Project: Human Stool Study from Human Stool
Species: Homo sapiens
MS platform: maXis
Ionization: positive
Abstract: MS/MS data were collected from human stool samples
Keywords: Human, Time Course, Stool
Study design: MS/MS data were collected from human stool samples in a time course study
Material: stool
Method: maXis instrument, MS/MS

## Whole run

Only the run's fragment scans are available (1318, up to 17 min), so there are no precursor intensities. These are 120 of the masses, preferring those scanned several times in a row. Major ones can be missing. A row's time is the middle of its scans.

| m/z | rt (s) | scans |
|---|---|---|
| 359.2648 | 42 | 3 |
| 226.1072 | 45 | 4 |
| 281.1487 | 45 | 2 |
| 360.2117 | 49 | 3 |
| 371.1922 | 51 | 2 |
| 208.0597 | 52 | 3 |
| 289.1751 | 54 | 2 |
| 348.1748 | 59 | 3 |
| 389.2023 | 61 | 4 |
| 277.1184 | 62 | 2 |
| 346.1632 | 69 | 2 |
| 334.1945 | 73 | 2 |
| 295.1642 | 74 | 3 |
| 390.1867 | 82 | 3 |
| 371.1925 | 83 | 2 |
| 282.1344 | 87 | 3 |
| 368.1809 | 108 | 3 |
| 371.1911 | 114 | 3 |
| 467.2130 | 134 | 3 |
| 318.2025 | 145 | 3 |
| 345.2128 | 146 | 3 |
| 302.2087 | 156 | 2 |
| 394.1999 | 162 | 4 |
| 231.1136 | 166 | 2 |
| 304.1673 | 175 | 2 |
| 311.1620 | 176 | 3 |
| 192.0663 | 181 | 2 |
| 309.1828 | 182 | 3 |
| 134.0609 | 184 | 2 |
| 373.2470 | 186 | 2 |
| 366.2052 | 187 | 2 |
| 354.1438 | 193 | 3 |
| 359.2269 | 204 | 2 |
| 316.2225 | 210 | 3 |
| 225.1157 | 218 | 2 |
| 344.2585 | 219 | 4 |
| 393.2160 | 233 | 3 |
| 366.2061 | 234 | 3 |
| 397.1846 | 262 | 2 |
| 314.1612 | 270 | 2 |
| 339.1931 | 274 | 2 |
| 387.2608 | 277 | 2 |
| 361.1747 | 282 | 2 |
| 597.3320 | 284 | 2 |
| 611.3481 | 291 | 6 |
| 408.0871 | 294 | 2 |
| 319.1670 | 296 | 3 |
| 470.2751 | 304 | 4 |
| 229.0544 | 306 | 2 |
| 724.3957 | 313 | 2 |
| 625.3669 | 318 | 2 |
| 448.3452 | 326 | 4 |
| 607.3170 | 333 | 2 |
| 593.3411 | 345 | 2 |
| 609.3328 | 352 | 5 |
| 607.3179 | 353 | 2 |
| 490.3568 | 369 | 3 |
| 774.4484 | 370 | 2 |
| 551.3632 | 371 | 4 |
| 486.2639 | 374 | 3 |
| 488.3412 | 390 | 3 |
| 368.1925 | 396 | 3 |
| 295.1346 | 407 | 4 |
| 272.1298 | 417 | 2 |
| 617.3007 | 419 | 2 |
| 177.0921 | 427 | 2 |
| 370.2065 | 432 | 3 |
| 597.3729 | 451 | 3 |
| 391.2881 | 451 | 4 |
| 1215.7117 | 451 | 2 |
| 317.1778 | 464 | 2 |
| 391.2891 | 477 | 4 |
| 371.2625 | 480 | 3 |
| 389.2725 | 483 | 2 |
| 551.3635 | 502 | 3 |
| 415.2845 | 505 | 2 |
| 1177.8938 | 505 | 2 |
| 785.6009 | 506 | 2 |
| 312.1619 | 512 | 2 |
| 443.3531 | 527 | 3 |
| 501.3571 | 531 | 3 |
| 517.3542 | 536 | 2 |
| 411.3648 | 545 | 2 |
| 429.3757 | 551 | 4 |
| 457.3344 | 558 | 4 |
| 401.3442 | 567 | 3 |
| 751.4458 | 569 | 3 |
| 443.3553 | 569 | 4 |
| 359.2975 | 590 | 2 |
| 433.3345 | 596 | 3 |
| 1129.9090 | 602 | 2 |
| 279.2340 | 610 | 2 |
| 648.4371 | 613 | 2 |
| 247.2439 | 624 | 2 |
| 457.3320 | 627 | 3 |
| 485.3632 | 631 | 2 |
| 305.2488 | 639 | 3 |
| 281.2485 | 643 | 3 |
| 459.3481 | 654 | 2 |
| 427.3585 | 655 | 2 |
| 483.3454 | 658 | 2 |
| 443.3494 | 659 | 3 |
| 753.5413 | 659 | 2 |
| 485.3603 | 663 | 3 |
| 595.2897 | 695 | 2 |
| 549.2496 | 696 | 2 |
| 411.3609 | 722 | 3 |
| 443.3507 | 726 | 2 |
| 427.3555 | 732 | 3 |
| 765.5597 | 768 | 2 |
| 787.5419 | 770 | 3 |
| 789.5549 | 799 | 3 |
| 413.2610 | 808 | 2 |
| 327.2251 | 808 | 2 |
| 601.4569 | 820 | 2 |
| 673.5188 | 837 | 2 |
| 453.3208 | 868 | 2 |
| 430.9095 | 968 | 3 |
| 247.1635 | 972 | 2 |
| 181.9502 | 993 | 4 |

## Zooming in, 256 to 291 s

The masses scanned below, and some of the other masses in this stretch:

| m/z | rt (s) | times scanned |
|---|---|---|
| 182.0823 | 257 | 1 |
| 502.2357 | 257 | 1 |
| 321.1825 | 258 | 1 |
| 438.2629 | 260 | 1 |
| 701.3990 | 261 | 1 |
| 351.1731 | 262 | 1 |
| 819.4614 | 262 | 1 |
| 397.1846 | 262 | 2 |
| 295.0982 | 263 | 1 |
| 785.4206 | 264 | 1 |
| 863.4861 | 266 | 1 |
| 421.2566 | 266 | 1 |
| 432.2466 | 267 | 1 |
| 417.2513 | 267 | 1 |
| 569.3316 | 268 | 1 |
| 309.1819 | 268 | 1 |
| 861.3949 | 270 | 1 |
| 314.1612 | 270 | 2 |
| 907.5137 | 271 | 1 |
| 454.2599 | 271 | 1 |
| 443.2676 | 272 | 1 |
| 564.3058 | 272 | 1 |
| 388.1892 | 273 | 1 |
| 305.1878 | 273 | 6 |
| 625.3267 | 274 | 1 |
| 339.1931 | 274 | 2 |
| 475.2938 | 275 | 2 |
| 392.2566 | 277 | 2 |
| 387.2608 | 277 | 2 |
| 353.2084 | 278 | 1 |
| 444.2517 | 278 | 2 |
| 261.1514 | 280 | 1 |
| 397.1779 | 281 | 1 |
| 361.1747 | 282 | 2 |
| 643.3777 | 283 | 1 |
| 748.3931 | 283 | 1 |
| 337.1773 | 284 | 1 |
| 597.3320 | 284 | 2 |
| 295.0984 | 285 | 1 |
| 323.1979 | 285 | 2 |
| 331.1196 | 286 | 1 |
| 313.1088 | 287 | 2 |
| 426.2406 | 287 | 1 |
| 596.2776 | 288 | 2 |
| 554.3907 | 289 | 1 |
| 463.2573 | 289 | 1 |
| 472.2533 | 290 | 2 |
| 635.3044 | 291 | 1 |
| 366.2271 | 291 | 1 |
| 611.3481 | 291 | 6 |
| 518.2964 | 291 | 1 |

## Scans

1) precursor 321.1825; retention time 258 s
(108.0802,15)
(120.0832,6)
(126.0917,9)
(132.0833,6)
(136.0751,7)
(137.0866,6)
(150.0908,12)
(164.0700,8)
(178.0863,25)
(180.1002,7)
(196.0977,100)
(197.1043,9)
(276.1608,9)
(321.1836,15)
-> Ion formula probably C17H25N2O4+. The call may need more than this one scan.
Peak formulas, by exact mass: 108.0802 C7H10N+; 126.0917 C7H12NO+ (loss of C10H13NO3); 178.0863 C10H12NO2+ (loss of C7H13NO2); 196.0977 C10H14NO3+ (loss of C7H11NO); 276.1608 C16H22NO3+ (loss of CH3NO); 321.1836 C17H25N2O4+ (precursor)

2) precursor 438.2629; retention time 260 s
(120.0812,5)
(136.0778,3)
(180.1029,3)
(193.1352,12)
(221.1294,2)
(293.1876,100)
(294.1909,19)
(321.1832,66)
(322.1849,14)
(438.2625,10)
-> Ion formula probably C22H36N3O6+.
Peak formulas, by exact mass: 120.0812 C8H10N+; 193.1352 C11H17N2O+; 293.1876 C16H25N2O3+ (loss of C6H11NO3); 321.1832 C17H25N2O4+ (loss of C5H11NO2); 438.2625 C22H36N3O6+ (precursor)

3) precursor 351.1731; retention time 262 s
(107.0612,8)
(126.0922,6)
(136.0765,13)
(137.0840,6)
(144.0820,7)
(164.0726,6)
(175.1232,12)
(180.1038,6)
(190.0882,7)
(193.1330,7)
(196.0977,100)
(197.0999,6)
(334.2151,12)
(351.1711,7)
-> Fragments with one fitting formula: 144.0820 C10H10N+, 136.0765 C8H10NO+, 126.0922 C7H12NO+.

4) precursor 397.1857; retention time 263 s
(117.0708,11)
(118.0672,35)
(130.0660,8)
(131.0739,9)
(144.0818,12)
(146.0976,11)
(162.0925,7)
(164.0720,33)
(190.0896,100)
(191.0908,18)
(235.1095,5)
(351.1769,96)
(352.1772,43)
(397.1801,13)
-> Fragments with one fitting formula: 146.0976 C10H12N+, 144.0818 C10H10N+, 130.0660 C9H8N+, 117.0708 C9H9+.

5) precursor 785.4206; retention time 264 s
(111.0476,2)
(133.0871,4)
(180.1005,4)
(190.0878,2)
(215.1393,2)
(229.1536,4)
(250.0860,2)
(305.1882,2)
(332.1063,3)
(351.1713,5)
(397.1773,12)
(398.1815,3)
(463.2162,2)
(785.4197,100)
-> Fragments with one fitting formula: 133.0871 C6H13O3+. Commonly read as 133.0871 (polyethylene glycol unit), though other structures fit.

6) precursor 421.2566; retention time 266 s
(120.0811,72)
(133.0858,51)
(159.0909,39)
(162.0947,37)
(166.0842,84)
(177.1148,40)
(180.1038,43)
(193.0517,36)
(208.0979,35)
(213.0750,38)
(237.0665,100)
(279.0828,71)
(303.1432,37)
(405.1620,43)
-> Fragments with one fitting formula: 120.0811 C8H10N+. Commonly read as 120.0811 (phenylalanine immonium), though other structures fit.

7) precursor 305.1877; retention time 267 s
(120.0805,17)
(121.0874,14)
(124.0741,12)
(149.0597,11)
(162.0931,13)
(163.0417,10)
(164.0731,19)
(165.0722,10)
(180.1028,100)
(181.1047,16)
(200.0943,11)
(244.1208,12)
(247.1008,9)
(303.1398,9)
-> Ion formula probably C17H25N2O3+. This scan alone may not settle the call.
Peak formulas, by exact mass: 120.0805 C8H10N+ (loss of C9H15NO3); 121.0874 C5H13O3+ (loss of C12H12N2); 149.0597 C9H9O2+ (loss of C8H16N2O); 162.0931 C10H12NO+ (loss of C7H13NO2); 180.1028 C10H14NO2+ (loss of C7H11NO); 200.0943 C12H12N2O+•; 244.1208 C14H16N2O2+•

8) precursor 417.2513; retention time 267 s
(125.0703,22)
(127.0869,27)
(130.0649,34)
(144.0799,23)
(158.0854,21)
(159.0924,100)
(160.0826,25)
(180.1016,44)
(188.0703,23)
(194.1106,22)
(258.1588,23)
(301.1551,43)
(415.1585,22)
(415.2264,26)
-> Fragments with one fitting formula: 159.0924 C10H11N2+, 130.0649 C9H8N+. Commonly read as 159.0924 (tryptophan immonium), 130.0649 (indole methylene), though other structures fit.

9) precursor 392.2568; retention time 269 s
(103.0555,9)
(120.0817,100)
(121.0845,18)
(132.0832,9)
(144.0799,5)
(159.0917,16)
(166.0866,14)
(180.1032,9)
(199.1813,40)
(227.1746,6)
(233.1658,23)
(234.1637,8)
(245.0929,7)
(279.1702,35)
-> C21H34N3O4+; most likely C21H33N3O4 as [M+H]+. No structure assigned.
Peak formulas, by exact mass: 103.0555 C8H7+; 120.0817 C8H10N+; 159.0917 C10H11N2+; 166.0866 C9H12NO2+; 180.1032 C10H14NO2+; 199.1813 C11H23N2O+ (loss of C10H11NO3); 233.1658 C14H21N2O+ (loss of C7H13NO3); 279.1702 C15H23N2O3+ (loss of C6H11NO)
Ranked candidates for C21H33N3O4 [M+H]+: Leu-Phe-Leu, CC(C)CC(N)C(=O)NC(Cc1ccccc1)C(=O)NC(CC(C)C)C(=O)O (9%); Leu-Leu-Phe, CC(C)CC(N)C(=O)NC(CC(C)C)C(=O)NC(Cc1ccccc1)C(=O)O (5%); Leu-Phe-Ile, CCC(C)C(NC(=O)C(Cc1ccccc1)NC(=O)C(N)CC(C)C)C(=O)O (4%); Ile-Phe-Leu, CCC(C)C(N)C(=O)NC(Cc1ccccc1)C(=O)NC(CC(C)C)C(=O)O (3%); other (79%)

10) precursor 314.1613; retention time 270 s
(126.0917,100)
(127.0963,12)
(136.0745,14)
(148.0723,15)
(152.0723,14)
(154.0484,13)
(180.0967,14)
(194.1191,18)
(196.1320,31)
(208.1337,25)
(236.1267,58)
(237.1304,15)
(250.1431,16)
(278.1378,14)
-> Precursor loses 2 H2O to 278.1378, CH2O2 + H2O to 250.1431. Fragments with one fitting formula: 152.0723 C8H10NO2+.

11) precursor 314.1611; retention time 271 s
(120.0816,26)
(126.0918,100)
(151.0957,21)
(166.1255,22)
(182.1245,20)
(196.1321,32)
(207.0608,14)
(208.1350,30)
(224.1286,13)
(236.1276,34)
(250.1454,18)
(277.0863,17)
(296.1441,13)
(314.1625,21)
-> Precursor loses CH2O2 + H2O to 250.1454. Fragments with one fitting formula: 120.0816 C8H10N+. Commonly read as 120.0816 (phenylalanine immonium), though other structures fit.

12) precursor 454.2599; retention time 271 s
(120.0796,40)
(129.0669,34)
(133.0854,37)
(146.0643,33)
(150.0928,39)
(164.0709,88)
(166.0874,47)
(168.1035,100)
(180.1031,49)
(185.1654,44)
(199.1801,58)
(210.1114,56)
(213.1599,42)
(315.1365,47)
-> Fragments with one fitting formula: 168.1035 C9H14NO2+, 150.0928 C9H12NO+.

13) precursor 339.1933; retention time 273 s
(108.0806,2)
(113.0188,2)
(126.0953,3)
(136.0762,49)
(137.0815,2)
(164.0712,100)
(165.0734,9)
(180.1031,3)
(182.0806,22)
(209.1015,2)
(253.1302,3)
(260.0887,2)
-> Ion formula probably C17H27N2O5+. This ion alone may not settle the call.
Peak formulas, by exact mass: 136.0762 C8H10NO+; 164.0712 C9H10NO2+ (loss of C8H17NO3)

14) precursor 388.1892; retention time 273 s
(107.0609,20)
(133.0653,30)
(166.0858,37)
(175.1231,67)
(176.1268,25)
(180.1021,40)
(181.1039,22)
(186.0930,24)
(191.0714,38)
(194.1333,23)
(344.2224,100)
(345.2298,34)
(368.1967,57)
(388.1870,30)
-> C20H26N3O5+; most likely C20H25N3O5 as [M+H]+. No structure assigned. This scan alone may not settle the call.
Peak formulas, by exact mass: 107.0609 C6H7N2+; 133.0653 C9H9O+; 175.1231 C11H15N2+; 180.1021 C10H14NO2+; 186.0930 C12H12NO+; 191.0714 C11H11O3+ (loss of C9H15N3O2); 388.1870 C20H26N3O5+ (precursor)

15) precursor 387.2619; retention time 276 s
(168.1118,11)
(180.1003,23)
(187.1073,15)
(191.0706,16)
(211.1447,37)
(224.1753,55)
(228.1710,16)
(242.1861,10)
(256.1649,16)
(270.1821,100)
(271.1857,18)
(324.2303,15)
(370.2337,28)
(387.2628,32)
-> C18H35N4O5+; most likely C18H34N4O5 as [M+H]+. No structure assigned.
Peak formulas, by exact mass: 191.0706 C11H11O3+; 211.1447 C11H19N2O2+ (loss of C7H16N2O3); 224.1753 C12H22N3O+ (loss of C6H13NO4); 228.1710 C11H22N3O2+ (loss of C7H13NO3); 242.1861 C12H24N3O2+ (loss of C6H11NO3); 270.1821 C13H24N3O3+ (loss of C5H11NO2); 324.2303 C17H30N3O3+ (loss of CH5NO2); 370.2337 C18H32N3O5+ (loss of NH3); 387.2628 C18H35N4O5+ (precursor)

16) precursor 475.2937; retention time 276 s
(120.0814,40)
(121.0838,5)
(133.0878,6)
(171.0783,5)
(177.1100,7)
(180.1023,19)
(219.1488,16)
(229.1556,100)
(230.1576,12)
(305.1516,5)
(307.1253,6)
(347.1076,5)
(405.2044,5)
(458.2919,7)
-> C25H39N4O5+; most likely C25H38N4O5 as [M+H]+. No structure assigned.
Peak formulas, by exact mass: 120.0814 C8H10N+; 180.1023 C10H14NO2+; 219.1488 C13H19N2O+; 229.1556 C11H21N2O3+; 305.1516 C16H21N2O4+ (loss of C9H18N2O)
Ranked candidates for C25H38N4O5 [M+H]+: CCC(C)C(NC(=O)C1CCCN1C(=O)C(Cc1ccccc1)NC(=O)C(N)C(C)C)C(=O)O (in silico) (12%); CC(C)CC(NC(=O)C1CCCN1C(=O)C(Cc1ccccc1)NC(=O)C(N)C(C)C)C(=O)O (in silico) (5%); other (83%)

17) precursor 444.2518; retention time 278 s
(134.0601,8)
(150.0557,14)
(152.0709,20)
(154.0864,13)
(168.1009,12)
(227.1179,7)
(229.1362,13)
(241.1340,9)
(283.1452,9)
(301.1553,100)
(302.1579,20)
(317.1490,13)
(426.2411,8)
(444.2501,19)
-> C24H34N3O5+; most likely C24H33N3O5 as [M+H]+. No structure assigned. Likely class: Tetrapyrroles and derivatives.
Peak formulas, by exact mass: 134.0601 C8H8NO+; 150.0557 C8H8NO2+; 152.0709 C8H10NO2+; 154.0864 C8H12NO2+; 227.1179 C14H15N2O+; 241.1340 C15H17N2O+; 283.1452 C17H19N2O2+ (loss of C7H15NO3); 301.1553 C17H21N2O3+ (loss of C7H13NO2); 317.1490 C17H21N2O4+ (loss of C7H13NO); 426.2411 C24H32N3O4+ (loss of H2O); 444.2501 C24H34N3O5+ (precursor)

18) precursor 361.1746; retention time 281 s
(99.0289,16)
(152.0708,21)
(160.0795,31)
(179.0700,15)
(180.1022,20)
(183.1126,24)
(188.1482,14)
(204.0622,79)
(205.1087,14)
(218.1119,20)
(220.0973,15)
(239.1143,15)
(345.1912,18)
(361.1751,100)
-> Unassigned.

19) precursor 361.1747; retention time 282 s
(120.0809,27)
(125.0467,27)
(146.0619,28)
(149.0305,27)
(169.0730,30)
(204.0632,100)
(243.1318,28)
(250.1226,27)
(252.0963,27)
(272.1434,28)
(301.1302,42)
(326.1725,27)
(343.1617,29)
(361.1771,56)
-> Precursor loses H2O to 343.1617. Ranked ion formulas (unconfirmed): C20H23F2N2O2+ 0.69. The first would be C20H22F2N2O2 as [M+H]+. Under C20H23F2N2O2+: fragments: 343.1617 C20H21F2N2O+, 272.1434 C20H18N+, 250.1226 C17H16NO+, 204.0632 C12H8F2N+, 146.0619 C6H9FNO2+, 120.0809 C8H10N+.

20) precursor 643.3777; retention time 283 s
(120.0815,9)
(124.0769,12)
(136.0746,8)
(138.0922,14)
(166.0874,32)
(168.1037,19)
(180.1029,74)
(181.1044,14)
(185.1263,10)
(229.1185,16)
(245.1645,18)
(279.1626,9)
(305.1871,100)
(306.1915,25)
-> Fragments with one fitting formula: 168.1037 C9H14NO2+, 138.0922 C8H12NO+, 124.0769 C7H10NO+, 120.0815 C8H10N+.

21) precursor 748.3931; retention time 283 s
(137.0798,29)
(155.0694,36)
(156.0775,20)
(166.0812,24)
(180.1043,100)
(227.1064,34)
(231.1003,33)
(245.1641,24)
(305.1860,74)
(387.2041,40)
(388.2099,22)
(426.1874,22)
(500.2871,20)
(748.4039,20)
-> Unknown.

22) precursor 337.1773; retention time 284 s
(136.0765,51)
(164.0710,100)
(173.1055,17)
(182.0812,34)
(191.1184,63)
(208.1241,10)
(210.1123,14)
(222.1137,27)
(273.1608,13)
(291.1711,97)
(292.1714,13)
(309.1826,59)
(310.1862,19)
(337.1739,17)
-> The ion is C17H25N2O5+.
Peak formulas, by exact mass: 136.0765 C8H10NO+; 164.0710 C9H10NO2+ (loss of C8H15NO3); 182.0812 C9H12NO3+ (loss of C8H13NO2); 191.1184 C11H15N2O+ (loss of C6H10O4); 210.1123 C11H16NO3+ (loss of C6H9NO2); 222.1137 C12H16NO3+ (loss of C5H9NO2); 273.1608 C16H21N2O2+ (loss of CH2O2 + H2O); 291.1711 C16H23N2O3+ (loss of CH2O2); 309.1826 C16H25N2O4+ (loss of CO); 337.1739 C17H25N2O5+ (precursor)

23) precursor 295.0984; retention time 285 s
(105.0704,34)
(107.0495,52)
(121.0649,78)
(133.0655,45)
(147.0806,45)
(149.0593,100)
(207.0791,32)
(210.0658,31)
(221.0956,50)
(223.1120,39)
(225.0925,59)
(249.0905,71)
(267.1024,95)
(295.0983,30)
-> The ion is C18H15O4+.
Peak formulas, by exact mass: 105.0704 C8H9+ (loss of C10H6O4); 107.0495 C7H7O+ (loss of C11H8O3); 121.0649 C8H9O+ (loss of C10H6O3); 133.0655 C9H9O+ (loss of C9H6O3); 147.0806 C10H11O+ (loss of C8H4O3); 149.0593 C9H9O2+ (loss of C9H6O2); 221.0956 C16H13O+ (loss of C2H2O3); 223.1120 C16H15O+ (loss of C2O3); 225.0925 C15H13O2+ (loss of C3H2O2); 249.0905 C17H13O2+ (loss of CH2O2); 267.1024 C17H15O3+ (loss of CO); 295.0983 C18H15O4+ (precursor)

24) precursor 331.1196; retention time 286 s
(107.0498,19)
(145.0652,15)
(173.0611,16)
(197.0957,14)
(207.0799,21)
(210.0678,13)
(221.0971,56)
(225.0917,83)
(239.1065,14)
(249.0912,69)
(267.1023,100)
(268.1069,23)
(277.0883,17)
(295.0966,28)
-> C18H19O6+; most likely C18H18O6 as [M+H]+. No structure assigned.
Peak formulas, by exact mass: 107.0498 C7H7O+; 145.0652 C10H9O+ (loss of C8H10O5); 173.0611 C11H9O2+ (loss of C7H10O4); 197.0957 C14H13O+ (loss of C4H6O5); 210.0678 C14H10O2+•; 221.0971 C16H13O+ (loss of C2H6O5); 225.0917 C15H13O2+ (loss of C3H6O4); 239.1065 C16H15O2+ (loss of C2H4O4); 249.0912 C17H13O2+; 267.1023 C17H15O3+ (loss of CH2O2 + H2O); 277.0883 C18H13O3+ (loss of 3 H2O); 295.0966 C18H15O4+ (loss of 2 H2O)

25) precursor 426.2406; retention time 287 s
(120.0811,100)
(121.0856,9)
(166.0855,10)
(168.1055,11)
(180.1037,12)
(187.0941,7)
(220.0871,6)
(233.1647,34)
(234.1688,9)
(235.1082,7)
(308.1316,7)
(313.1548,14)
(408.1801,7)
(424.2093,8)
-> Ion formula probably C24H32N3O4+.
Peak formulas, by exact mass: 120.0811 C8H10N+; 180.1037 C10H14NO2+; 220.0871 C14H10N3+; 233.1647 C14H21N2O+ (loss of C10H11NO3); 235.1082 C12H15N2O3+ (loss of C12H17NO); 313.1548 C18H21N2O3+ (loss of C6H11NO)
Ranked candidates for C24H31N3O4 [M+H]+: Phe-Leu-Phe, CC(C)CC(NC(=O)C(N)Cc1ccccc1)C(=O)NC(Cc1ccccc1)C(=O)O (21%); Leu-Phe-Phe, CC(C)CC(N)C(=O)NC(Cc1ccccc1)C(=O)NC(Cc1ccccc1)C(=O)O (17%); Ile-Phe-Phe, CCC(C)C(N)C(=O)NC(Cc1ccccc1)C(=O)NC(Cc1ccccc1)C(=O)O (10%); Phe-Phe-Leu, CC(C)CC(NC(=O)C(Cc1ccccc1)NC(=O)C(N)Cc1ccccc1)C(=O)O (3%); Phe-Ile-Phe, CCC(C)C(NC(=O)C(N)Cc1ccccc1)C(=O)NC(Cc1ccccc1)C(=O)O (3%); other (46%)

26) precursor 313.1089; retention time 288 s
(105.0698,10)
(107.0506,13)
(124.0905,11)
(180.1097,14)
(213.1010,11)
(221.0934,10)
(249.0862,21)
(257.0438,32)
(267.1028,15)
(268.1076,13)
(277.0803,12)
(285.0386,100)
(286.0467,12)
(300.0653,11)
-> The ion is C18H17O5+. Some main peaks are unassigned, so the spectrum may be mixed.

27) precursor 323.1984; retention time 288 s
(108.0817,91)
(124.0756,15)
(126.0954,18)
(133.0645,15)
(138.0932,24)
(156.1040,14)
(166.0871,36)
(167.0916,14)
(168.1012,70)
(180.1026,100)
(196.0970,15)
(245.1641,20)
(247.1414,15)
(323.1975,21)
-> Fragments with one fitting formula: 108.0817 C7H10N+.

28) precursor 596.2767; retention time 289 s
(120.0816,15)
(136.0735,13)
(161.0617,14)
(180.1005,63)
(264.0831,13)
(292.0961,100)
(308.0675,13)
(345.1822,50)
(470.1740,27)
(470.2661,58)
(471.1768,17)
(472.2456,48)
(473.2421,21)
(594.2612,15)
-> Fragments with one fitting formula: 120.0816 C8H10N+.

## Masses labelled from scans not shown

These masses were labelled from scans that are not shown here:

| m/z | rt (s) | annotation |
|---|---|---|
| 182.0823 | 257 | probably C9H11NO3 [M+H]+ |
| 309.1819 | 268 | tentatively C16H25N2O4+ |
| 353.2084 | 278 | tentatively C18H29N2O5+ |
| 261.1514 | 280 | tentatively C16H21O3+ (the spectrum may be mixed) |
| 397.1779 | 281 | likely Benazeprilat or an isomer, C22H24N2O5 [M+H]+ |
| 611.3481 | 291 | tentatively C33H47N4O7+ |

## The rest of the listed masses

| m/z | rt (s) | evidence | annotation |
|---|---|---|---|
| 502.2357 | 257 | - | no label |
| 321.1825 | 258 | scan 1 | tentatively C17H25N2O4+ |
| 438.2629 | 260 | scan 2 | tentatively C22H36N3O6+ |
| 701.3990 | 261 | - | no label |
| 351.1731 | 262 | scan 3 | no label |
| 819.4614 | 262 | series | probably a PEG-type polymer or detergent, one of a series 44.026 Da apart in neutral mass |
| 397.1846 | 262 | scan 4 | no label |
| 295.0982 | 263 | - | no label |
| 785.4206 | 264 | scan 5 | no label |
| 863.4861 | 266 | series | probably a PEG-type polymer or detergent, one of a series 44.026 Da apart in neutral mass |
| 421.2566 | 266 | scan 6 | no label |
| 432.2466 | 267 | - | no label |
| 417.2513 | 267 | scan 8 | no label |
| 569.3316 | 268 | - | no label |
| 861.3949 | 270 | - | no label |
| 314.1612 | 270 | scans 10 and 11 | no label |
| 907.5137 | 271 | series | probably a PEG-type polymer or detergent, one of a series 44.026 Da apart in neutral mass |
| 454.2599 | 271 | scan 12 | no label |
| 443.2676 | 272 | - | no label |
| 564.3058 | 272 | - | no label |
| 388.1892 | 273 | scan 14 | probably C20H25N3O5 [M+H]+ |
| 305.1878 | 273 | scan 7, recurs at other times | tentatively C17H25N2O3+ (perhaps background, or a peak's tail) |
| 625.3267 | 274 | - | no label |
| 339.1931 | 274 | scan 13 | tentatively C17H27N2O5+ |
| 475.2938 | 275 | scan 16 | probably C25H38N4O5 [M+H]+ |
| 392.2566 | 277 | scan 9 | probably C21H33N3O4 [M+H]+ |
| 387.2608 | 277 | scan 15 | probably C18H34N4O5 [M+H]+ |
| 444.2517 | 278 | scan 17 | probably C24H33N3O5 [M+H]+ |
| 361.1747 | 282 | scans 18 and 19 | no label |
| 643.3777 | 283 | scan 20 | no label |
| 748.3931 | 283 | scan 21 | no label |
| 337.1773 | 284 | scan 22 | C17H25N2O5+ |
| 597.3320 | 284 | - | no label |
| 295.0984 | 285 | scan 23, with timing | probably [M+H-2H2O]+ of the molecule that gives 331.1196 (C18H18O6) |
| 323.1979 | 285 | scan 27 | no label |
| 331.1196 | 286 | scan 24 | probably C18H18O6 [M+H]+ |
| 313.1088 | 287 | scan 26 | probably C18H17O5+ (the spectrum may be mixed) |
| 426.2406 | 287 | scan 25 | tentatively C24H32N3O4+ |
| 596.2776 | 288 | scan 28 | no label |
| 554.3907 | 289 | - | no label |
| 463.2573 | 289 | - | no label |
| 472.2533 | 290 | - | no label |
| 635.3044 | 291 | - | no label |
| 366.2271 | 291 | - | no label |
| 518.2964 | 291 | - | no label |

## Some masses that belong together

- At 286 s, 2 masses probably come from one molecule, C18H18O6: 331.1196 [M+H]+ and 295.0984 [M+H-2H2O]+.